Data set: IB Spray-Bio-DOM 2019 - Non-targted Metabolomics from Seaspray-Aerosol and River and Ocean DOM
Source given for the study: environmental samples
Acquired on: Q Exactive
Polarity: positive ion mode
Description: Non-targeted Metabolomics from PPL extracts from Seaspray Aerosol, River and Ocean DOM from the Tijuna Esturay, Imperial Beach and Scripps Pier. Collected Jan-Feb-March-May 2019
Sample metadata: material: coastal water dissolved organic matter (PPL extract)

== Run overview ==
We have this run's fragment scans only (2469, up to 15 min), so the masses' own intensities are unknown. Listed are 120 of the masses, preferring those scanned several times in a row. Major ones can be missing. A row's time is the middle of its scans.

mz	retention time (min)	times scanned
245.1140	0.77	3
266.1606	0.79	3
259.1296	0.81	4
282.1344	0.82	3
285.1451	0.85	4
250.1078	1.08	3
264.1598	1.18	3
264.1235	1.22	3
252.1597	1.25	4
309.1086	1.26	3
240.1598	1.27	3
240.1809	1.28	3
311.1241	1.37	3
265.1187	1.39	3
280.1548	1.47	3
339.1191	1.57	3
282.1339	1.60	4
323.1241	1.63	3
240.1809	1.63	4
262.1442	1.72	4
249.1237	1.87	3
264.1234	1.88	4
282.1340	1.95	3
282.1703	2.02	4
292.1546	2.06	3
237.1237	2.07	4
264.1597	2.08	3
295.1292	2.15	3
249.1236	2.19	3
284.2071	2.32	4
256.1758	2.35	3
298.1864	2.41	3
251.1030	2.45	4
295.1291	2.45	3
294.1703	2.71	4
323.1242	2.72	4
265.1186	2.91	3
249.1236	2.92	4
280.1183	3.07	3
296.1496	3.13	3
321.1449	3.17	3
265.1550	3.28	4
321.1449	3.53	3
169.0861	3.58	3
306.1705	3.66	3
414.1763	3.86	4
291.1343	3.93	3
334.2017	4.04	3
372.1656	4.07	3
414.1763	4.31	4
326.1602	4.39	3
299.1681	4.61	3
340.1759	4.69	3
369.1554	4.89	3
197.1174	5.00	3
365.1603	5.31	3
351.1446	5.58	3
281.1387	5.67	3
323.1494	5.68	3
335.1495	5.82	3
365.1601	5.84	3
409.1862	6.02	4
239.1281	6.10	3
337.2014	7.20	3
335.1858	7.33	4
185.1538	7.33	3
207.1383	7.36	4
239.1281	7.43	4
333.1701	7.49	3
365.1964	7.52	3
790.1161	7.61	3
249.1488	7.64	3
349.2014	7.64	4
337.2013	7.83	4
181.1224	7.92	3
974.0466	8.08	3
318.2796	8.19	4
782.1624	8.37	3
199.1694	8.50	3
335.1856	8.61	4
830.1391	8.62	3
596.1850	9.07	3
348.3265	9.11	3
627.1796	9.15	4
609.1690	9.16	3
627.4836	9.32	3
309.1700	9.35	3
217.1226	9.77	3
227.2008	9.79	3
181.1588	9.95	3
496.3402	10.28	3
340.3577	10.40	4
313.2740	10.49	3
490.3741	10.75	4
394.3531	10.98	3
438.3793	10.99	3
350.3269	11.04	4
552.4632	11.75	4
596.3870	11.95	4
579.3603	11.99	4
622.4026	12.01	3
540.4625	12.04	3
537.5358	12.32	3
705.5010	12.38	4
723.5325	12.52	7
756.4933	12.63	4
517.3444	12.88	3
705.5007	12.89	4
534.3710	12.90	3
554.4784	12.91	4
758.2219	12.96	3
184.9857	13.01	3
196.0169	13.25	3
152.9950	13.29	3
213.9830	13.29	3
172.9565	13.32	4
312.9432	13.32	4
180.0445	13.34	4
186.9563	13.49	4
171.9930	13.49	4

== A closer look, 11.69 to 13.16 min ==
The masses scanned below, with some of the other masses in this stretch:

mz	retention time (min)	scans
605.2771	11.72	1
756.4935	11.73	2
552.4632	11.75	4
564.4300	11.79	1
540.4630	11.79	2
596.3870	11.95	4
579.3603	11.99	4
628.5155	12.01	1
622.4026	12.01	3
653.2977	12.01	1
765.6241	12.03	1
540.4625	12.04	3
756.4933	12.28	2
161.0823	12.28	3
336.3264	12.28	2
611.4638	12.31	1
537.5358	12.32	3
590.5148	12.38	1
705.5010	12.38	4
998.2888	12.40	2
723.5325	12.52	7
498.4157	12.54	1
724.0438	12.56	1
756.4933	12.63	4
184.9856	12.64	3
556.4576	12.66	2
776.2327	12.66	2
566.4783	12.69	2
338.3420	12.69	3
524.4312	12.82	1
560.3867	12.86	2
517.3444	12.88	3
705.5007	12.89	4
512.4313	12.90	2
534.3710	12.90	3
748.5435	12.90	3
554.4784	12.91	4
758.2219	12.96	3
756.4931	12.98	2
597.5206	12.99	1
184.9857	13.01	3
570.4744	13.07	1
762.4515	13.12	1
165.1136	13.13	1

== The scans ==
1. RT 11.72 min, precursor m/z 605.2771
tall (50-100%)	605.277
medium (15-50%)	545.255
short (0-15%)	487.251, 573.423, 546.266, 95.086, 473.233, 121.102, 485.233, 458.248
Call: Losses from the precursor: C2H4O2 to 545.255. Small ions: 121.102 C9H13+, 95.086 C7H11+. Formula: undetermined. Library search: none.

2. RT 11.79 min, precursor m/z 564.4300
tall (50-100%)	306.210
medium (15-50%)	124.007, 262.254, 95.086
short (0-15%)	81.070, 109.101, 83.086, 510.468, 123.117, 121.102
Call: Formula candidates: C30H62NO6S+ 0.84. Under C30H62NO6S+: assigned ions: 306.210 C15H32NO3S+, 262.254 C18H32N+, 123.117 C9H15+, 121.102 C9H13+, 109.101 C8H13+, 95.086 C7H11+, 83.086 C6H11+, 81.070 C6H9+. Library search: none.

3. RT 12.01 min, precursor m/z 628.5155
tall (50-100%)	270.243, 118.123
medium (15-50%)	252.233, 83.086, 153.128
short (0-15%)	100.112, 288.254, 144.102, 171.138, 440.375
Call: Ion formula C36H70NO7+; adduct and structure open. Estimated probability 1.00. Likely class: Fatty Acyls.
Peaks: 83.086 C6H11+; 100.112 C6H14N+; 118.123 C6H16NO+; 144.102 C7H14NO2+; 153.128 C10H17O+; 171.138 C10H19O2+; 252.233 C16H30NO+; 270.243 C16H32NO2+; 288.254 C16H34NO3+; 440.375 C26H50NO4+

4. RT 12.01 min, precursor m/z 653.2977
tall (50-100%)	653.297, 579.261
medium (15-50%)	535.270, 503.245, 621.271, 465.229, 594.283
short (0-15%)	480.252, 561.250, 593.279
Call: C37H41N4O7+; most likely C37H40N4O7 as [M+H]+. No structure assigned. Estimated probability 0.96. Likely class: Tetrapyrroles and derivatives.
Ranked candidates for C37H40N4O7 [M+H]+: C=Cc1c(C)c2cc3nc(c4c5nc(cc6[nH]c(cc1[nH]2)c(C)c6CC)C(C)=C5C(=O)OC4(OC)C(=O)OC)C(CCC(=O)OC)C3C 0.30; C=Cc1c2[nH]c(c1C)C=C1N=C(C(=C(O)C(=O)OC)C3=NC(=CC4=NC(=C2)C(C)=C4CC)C(C)=C3C(=O)OC)C(CCC(=O)OC)C1C 0.24; CCC1=C(C=O)c2cc3[nH]c(cc4nc(c5c6[nH]c(cc1n2)c(C)c6C(=O)C5(OC)C(=O)OC)C(CCC(=O)OC)C4C)c(C)c3CC (in silico) 0.03; other 0.43
Peaks: 503.245 C32H31N4O2+; 561.250 C34H33N4O4+ (loss of C3H8O3); 579.261 C34H35N4O5+ (loss of C3H6O2); 594.283 C35H38N4O5+•; 621.271 C36H37N4O6+ (loss of CH4O); 653.297 C37H41N4O7+ precursor

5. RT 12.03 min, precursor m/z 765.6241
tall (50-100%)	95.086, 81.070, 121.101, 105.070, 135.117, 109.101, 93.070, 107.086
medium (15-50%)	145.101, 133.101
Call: Small ions: 145.101 C11H13+, 135.117 C10H15+, 133.101 C10H13+, 121.101 C9H13+, 109.101 C8H13+, 107.086 C8H11+, 105.070 C8H9+, 95.086 C7H11+, 93.070 C7H9+, 81.070 C6H9+. Formula: undetermined. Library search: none.

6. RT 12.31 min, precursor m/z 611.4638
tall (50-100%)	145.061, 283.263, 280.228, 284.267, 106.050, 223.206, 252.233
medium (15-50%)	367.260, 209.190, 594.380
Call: Tentative composition C34H63N2O7+. Estimated probability 0.81. Likely class: Carboxylic acids and derivatives.
Ranked candidates for C34H62N2O7 [M+H]+: CCCCC=CCCCCCCCC(=O)OC(CCCCCCC)CCCCCCC(=O)NCC(=O)NC(CO)C(=O)O 0.13; CCCCCC=CCCCCCCCC(=O)OC(CCCCCC)CCCCCCC(=O)NCC(=O)NC(CO)C(=O)O 0.04; other 0.83
Peaks: 106.050 C3H8NO3+; 145.061 C5H9N2O3+; 209.190 C14H25O+; 223.206 C15H27O+; 252.233 C16H30NO+; 280.228 C17H30NO2+; 283.263 C18H35O2+; 367.260 C20H35N2O4+

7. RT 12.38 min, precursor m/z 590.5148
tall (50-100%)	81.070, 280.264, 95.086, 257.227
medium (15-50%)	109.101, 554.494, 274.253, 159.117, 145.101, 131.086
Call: Ion formula C37H68NO4+; adduct and structure open. Estimated probability 0.98.
Peaks: 81.070 C6H9+; 95.086 C7H11+; 109.101 C8H13+; 131.086 C10H11+; 145.101 C11H13+; 159.117 C12H15+; 257.227 C19H29+; 274.253 C19H32N+; 280.264 C18H34NO+; 554.494 C37H64NO2+ (loss of 2 H2O)

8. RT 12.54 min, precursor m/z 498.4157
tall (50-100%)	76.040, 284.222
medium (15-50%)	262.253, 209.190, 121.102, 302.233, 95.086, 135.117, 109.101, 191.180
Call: C29H56NO5+; most likely C29H55NO5 as [M+H]+. No structure assigned. Estimated probability 1.00. Likely class: Carboxylic acids and derivatives.
Peaks: 76.040 C2H6NO2+; 95.086 C7H11+; 109.101 C8H13+; 121.102 C9H13+; 135.117 C10H15+; 191.180 C14H23+; 209.190 C14H25O+; 262.253 C18H32N+; 284.222 C16H30NO3+; 302.233 C16H32NO4+

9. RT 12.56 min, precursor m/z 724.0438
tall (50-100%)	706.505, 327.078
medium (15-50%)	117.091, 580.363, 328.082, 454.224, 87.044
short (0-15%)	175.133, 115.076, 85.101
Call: Small ions: 117.091 C6H13O2+, 115.076 C6H11O2+, 87.044 C4H7O2+, 85.101 C6H13+. Formula: undetermined. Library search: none.

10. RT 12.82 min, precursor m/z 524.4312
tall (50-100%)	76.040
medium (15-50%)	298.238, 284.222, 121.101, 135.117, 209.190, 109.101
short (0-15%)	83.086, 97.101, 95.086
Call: Ion formula C31H58NO5+; adduct and structure open. Estimated probability 1.00. Likely class: Carboxylic acids and derivatives.
Peaks: 76.040 C2H6NO2+; 83.086 C6H11+; 95.086 C7H11+; 97.101 C7H13+; 109.101 C8H13+; 121.101 C9H13+; 135.117 C10H15+; 209.190 C14H25O+; 284.222 C16H30NO3+; 298.238 C17H32NO3+

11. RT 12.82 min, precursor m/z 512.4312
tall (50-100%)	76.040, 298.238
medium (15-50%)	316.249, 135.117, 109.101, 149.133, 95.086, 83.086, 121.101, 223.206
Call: Ion formula C30H58NO5+; adduct and structure open. Estimated probability 1.00. Likely class: Carboxylic acids and derivatives.
Peaks: 76.040 C2H6NO2+; 83.086 C6H11+; 95.086 C7H11+; 109.101 C8H13+; 121.101 C9H13+; 135.117 C10H15+; 149.133 C11H17+; 223.206 C15H27O+; 298.238 C17H32NO3+; 316.249 C17H34NO4+

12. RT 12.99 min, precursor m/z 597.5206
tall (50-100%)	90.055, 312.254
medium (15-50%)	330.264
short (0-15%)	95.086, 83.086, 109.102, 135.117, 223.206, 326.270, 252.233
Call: Ion formula C35H69N2O5+; adduct and structure open. Estimated probability 0.94. Likely class: Carboxylic acids and derivatives.
Peaks: 83.086 C6H11+; 90.055 C3H8NO2+; 95.086 C7H11+; 109.102 C8H13+; 135.117 C10H15+; 223.206 C15H27O+; 252.233 C16H30NO+; 312.254 C18H34NO3+; 326.270 C19H36NO3+; 330.264 C18H36NO4+

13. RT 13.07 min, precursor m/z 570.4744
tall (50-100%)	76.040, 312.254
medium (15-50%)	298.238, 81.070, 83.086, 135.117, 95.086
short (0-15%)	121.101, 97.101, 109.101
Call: C33H64NO6+; most likely C33H63NO6 as [M+H]+. No structure assigned. Estimated probability 0.78. Likely class: Carboxylic acids and derivatives.
Peaks: 76.040 C2H6NO2+; 81.070 C6H9+; 83.086 C6H11+; 95.086 C7H11+; 97.101 C7H13+; 109.101 C8H13+; 121.101 C9H13+; 135.117 C10H15+; 298.238 C17H32NO3+; 312.254 C18H34NO3+

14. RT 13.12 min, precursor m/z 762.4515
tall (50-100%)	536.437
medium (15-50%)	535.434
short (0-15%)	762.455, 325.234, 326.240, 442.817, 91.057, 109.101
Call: Ion formula C37H70NaO12S+; adduct and structure open. The selected precursor is its M+1 isotope peak.

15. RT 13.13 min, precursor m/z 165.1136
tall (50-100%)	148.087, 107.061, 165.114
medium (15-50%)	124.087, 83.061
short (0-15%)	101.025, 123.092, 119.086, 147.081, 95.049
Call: Ion formula C8H13N4+; adduct and structure open. Estimated probability 1.00.
Peaks: 83.061 C4H7N2+ (loss of C4H6N2); 107.061 C6H7N2+ (loss of C2H6N2); 123.092 C7H11N2+ (loss of CH2N2); 124.087 C6H10N3+ (loss of C2H3N); 148.087 C8H10N3+ (loss of NH3); 165.114 C8H13N4+ precursor

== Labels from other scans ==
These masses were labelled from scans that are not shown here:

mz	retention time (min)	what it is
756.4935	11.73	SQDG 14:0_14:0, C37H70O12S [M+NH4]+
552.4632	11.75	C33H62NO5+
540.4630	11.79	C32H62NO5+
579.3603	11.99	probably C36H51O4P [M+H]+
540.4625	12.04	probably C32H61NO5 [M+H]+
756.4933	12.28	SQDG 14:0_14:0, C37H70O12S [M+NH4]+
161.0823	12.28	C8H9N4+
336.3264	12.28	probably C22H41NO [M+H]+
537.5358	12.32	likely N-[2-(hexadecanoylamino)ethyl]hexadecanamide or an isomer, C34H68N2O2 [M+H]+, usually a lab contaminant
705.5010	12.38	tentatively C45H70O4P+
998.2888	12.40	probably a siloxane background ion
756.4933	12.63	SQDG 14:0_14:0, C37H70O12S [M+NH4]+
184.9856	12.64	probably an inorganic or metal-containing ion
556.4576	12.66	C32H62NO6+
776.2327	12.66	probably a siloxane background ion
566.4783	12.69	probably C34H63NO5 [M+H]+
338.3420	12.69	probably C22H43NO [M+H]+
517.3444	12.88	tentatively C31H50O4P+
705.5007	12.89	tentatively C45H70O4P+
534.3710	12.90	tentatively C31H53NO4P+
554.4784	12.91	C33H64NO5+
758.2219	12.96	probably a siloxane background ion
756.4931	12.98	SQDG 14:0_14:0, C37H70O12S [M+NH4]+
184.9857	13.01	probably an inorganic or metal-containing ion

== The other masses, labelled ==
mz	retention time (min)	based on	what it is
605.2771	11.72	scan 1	unlabelled
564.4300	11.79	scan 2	unlabelled
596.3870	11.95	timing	probably [M+NH4]+ of the molecule that gives 579.3603 (C36H51O4P)
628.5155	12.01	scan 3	C36H70NO7+
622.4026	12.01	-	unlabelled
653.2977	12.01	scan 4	probably C37H40N4O7 [M+H]+
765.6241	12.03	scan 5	unlabelled
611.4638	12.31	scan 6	tentatively C34H63N2O7+
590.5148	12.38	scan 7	C37H68NO4+
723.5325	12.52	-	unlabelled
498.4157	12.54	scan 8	probably C29H55NO5 [M+H]+
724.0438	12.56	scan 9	unlabelled
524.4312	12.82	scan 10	C31H58NO5+
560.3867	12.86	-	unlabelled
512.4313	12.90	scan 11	C30H58NO5+
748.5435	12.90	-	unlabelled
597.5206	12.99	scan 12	C35H69N2O5+
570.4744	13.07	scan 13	probably C33H63NO6 [M+H]+
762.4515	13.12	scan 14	perhaps an isotope peak of C37H70NaO12S+
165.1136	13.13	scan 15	C8H13N4+

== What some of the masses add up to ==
- At 11.99 min, 2 masses probably come from one molecule, C36H51O4P: 579.3603 [M+H]+ and 596.3870 [M+NH4]+.